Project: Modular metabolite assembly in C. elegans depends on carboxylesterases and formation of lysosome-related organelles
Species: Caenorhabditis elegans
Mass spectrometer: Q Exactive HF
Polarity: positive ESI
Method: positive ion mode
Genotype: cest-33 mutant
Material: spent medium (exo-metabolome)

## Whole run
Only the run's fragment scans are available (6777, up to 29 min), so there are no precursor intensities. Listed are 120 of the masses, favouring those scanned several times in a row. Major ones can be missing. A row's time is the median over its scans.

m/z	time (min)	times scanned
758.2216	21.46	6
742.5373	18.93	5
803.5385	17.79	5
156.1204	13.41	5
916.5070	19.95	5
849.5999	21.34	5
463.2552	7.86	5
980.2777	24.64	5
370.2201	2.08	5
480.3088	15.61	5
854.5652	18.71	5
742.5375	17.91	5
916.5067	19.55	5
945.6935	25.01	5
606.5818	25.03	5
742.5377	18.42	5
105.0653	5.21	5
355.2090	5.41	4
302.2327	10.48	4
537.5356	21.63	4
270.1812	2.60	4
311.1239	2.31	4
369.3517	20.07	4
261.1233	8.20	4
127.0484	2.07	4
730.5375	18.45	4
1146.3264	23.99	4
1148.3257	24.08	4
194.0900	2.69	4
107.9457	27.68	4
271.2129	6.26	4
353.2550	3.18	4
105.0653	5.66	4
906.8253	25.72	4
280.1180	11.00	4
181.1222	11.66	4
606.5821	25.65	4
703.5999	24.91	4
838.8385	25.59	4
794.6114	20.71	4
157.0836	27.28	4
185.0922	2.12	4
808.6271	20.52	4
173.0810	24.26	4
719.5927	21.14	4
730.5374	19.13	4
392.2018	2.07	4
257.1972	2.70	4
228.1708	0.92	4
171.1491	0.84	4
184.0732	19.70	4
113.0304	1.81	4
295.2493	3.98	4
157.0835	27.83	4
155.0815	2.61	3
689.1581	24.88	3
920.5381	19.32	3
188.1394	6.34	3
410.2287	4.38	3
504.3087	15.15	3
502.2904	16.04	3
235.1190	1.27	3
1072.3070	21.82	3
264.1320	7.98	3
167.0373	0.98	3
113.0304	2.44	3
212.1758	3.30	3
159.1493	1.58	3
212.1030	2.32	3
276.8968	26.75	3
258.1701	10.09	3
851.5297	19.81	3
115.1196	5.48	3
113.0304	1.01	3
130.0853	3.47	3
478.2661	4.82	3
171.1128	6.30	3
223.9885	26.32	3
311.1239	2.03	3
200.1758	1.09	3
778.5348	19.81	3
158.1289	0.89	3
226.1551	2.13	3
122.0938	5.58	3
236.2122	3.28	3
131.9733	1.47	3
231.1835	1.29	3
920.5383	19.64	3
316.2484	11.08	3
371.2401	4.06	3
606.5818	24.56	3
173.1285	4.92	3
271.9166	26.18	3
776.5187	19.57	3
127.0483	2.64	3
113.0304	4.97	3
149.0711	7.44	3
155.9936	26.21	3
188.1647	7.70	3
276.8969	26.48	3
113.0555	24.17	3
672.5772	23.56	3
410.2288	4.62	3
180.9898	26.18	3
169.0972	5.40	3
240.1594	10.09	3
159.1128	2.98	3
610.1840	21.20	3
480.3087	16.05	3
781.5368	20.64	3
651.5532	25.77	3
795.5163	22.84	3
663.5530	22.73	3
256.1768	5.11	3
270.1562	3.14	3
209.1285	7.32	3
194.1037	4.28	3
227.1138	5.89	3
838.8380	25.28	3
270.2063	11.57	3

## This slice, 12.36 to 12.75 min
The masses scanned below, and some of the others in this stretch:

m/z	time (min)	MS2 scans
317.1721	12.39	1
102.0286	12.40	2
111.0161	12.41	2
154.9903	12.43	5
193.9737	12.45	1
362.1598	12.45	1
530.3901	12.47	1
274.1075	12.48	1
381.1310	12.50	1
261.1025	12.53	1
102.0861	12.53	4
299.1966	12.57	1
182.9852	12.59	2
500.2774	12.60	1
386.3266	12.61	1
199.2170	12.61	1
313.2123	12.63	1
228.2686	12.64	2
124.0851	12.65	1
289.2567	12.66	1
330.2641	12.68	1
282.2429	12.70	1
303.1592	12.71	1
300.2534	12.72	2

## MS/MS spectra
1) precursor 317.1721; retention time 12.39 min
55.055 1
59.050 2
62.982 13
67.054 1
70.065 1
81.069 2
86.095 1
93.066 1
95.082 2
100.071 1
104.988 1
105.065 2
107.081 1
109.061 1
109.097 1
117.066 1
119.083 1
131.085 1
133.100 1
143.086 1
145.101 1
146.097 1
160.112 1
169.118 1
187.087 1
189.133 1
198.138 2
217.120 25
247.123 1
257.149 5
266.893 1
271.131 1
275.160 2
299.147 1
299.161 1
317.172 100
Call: Mass differences fit C2H4O2 to 257.149. Fragments with one fitting formula: 105.065 C3H9N2O2+, 81.069 C6H9+. No confident formula. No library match.

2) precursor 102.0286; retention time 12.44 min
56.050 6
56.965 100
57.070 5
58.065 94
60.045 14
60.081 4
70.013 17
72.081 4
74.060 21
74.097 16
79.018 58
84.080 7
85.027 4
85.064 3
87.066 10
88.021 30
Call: No confident formula. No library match.

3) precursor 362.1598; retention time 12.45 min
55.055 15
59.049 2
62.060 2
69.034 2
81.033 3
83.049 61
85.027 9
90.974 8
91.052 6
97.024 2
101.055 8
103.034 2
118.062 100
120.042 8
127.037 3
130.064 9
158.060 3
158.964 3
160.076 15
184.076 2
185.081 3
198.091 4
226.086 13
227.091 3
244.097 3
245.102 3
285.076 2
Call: [M+H]+ of C19H23NO6; a weak lead is CC=C(C)C(=O)OCC1OC(n2ccc3ccccc32)C(O)C(O)C1O or something close to it. Estimated probability 0.52. Class: Nucleoside and nucleotide analogues.
Ranked candidates for C19H23NO6 [M+H]+: CC=C(C)C(=O)OCC1OC(n2ccc3ccccc32)C(O)C(O)C1O (38%) | none of these (62%)
Fragment ions: 55.055 C4H7+ | 83.049 C5H7O+ | 85.027 C4H5O2+ | 130.064 C9H8N+ | 160.076 C10H10NO+ | 198.091 C13H12NO+ | 226.086 C14H12NO2+

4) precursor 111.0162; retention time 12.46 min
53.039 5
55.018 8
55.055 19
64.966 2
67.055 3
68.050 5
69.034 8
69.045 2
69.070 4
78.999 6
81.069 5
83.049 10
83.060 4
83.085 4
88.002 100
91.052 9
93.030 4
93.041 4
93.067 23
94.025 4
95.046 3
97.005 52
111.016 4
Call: No confident formula. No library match.

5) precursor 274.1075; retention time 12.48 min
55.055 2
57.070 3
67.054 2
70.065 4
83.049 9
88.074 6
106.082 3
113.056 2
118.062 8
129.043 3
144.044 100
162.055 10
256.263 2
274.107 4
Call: Composition C15H16NO4+; not identified further. Estimated probability 1.00. Class: Indoles and derivatives.
Fragment ions: 83.049 C5H7O+ | 144.044 C9H6NO+ | 162.055 C9H8NO2+ | 274.107 precursor

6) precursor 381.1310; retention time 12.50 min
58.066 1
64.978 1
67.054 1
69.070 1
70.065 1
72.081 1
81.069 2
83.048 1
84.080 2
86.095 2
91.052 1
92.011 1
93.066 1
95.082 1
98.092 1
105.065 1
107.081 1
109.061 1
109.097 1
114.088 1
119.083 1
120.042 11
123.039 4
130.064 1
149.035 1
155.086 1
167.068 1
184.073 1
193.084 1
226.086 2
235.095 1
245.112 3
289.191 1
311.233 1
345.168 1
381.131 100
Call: Fragments with one fitting formula: 130.064 C9H8N+, 107.081 C3H11N2O2+, 105.065 C3H9N2O2+, 83.048 C5H7O+, 81.069 C6H9+, 72.081 C4H10N+. No confident formula. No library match.

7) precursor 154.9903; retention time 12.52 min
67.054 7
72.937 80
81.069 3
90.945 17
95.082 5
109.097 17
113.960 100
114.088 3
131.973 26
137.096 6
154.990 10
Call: Likely inorganic or metal-containing ion. Estimated probability 0.80.

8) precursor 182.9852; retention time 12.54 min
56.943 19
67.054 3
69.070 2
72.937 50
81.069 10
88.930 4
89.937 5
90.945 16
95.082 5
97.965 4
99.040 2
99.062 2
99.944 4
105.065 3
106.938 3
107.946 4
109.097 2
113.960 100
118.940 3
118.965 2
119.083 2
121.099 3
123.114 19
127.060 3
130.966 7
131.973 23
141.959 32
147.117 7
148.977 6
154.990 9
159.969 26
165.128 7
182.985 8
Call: Likely inorganic or metal-containing ion. Estimated probability 0.80.

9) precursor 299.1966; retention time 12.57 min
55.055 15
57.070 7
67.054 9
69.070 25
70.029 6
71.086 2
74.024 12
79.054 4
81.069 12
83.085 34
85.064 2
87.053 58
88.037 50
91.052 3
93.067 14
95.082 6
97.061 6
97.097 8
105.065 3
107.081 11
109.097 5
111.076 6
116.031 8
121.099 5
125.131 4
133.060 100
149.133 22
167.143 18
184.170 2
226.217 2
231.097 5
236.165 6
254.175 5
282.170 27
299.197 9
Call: Ion C15H27N2O4+, likely [M+H]+ of C15H26N2O4; structure open. Estimated probability 0.84. Class: Carboxylic acids and derivatives.
Fragment ions: 55.055 C4H7+ | 57.070 C4H9+ | 67.054 C5H7+ | 69.070 C5H9+ | 70.029 C3H4NO+ | 74.024 C2H4NO2+ | 81.069 C6H9+ | 83.085 C6H11+ | 107.081 C3H11N2O2+ | 133.060 C4H9N2O3+ | 149.133 C11H17+ | 167.143 C11H19O+ | 236.165 C14H22NO2+ (loss of CH5NO2) | 254.175 C14H24NO3+ (loss of CH3NO) | 299.197 precursor

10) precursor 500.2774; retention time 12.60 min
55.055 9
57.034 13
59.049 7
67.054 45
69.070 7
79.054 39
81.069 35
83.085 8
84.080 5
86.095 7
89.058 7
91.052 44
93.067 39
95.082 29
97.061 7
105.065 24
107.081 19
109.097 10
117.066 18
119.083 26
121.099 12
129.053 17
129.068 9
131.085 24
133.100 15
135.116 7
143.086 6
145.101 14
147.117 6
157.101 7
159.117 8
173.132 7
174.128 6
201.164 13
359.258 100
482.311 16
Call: [M+H]+ of LPE 20:5, C25H42NO7P (rule-based lipid annotation).
Fragment ions: 55.055 C4H7+ | 57.034 C3H5O+ | 59.049 C3H7O+ | 67.054 C5H7+ | 69.070 C5H9+ | 79.054 C6H7+ | 81.069 C6H9+ | 83.085 C6H11+ | 84.080 C5H10N+ | 131.085 C10H11+ | 133.100 C10H13+ | 135.116 C10H15+ | 143.086 C11H11+ | 145.101 C11H13+ | 147.117 C11H15+ | 157.101 C12H13+ | 159.117 C12H15+ | 173.132 C13H17+ | 174.128 C12H16N+ | 201.164 C15H21+

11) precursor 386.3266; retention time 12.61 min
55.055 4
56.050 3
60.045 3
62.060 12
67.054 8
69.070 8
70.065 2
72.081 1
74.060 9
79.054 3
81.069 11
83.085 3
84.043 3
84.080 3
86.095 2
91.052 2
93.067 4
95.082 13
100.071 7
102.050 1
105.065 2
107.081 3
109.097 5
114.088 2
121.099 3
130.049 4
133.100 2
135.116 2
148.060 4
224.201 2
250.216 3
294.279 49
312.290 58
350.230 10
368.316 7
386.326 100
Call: Composition C22H44NO4+; not identified further.

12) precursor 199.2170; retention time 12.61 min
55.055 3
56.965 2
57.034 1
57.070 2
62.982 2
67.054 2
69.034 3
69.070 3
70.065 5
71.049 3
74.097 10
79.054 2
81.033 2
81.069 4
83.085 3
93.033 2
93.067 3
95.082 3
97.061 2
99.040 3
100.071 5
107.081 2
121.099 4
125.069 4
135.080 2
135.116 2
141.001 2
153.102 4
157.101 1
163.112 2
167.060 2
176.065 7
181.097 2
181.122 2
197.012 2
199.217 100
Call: Best ion formula, uncertain: C12H27N2+.

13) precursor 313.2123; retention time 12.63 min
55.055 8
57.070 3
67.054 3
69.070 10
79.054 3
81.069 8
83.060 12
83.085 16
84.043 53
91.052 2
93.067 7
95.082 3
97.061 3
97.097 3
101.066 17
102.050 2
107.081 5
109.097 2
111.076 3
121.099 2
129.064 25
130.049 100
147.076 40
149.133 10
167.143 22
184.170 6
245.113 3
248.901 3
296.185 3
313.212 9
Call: Composition C16H29N2O4+; not identified further. Estimated probability 1.00. Class: Carboxylic acids and derivatives.
Fragment ions: 55.055 C4H7+ | 69.070 C5H9+ | 81.069 C6H9+ | 83.060 C4H7N2+ | 83.085 C6H11+ | 84.043 C4H6NO+ | 107.081 C3H11N2O2+ | 130.049 C5H8NO3+ | 147.076 C5H11N2O3+ | 149.133 C11H17+ | 167.143 C11H19O+ | 184.170 C11H22NO+ | 313.212 precursor

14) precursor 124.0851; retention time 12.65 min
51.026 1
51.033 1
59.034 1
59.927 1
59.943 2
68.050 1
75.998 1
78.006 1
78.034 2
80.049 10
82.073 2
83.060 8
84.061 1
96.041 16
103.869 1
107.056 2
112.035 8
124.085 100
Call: Fragments with one fitting formula: 83.060 C4H7N2+, 80.049 C5H6N+, 78.034 C5H4N+. No confident formula. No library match.

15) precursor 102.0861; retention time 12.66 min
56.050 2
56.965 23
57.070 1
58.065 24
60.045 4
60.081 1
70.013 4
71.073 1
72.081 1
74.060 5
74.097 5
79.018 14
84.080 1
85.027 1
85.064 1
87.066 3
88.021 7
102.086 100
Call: No confident formula. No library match.

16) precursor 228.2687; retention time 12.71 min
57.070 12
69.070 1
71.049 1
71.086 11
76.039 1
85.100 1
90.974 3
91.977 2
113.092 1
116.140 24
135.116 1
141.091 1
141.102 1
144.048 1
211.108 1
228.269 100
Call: Best ion formula, uncertain: C15H34N+. This spectrum alone may not be enough to confirm it.

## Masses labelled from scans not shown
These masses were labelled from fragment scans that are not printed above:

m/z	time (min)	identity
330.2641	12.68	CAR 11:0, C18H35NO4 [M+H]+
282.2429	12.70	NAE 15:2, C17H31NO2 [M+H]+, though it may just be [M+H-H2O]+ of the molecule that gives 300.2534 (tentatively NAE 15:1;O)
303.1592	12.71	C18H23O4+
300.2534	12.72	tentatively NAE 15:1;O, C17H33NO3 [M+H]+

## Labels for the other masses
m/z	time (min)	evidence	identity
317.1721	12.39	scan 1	unknown
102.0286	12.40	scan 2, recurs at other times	unknown (perhaps background, or a peak's tail)
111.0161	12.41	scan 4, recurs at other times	unknown (perhaps background, or a peak's tail)
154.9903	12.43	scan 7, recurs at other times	probably an inorganic or metal-containing ion (perhaps background, or a peak's tail)
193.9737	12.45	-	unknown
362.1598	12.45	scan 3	tentatively CC=C(C)C(=O)OCC1OC(n2ccc3ccccc32)C(O)C(O)C1O or an isomer, C19H23NO6 [M+H]+
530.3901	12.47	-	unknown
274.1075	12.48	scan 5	C15H16NO4+
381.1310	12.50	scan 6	unknown
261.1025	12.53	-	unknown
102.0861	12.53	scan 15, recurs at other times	unknown (perhaps background, or a peak's tail)
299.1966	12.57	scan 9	probably C15H26N2O4 [M+H]+
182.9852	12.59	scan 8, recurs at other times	probably an inorganic or metal-containing ion (perhaps background, or a peak's tail)
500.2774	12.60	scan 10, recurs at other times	LPE 20:5, C25H42NO7P [M+H]+ (perhaps background, or a peak's tail)
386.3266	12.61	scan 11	probably C22H44NO4+
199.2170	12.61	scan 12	tentatively C12H27N2+
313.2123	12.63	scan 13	C16H29N2O4+
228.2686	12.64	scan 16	tentatively C15H34N+
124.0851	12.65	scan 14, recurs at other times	unknown (perhaps background, or a peak's tail)
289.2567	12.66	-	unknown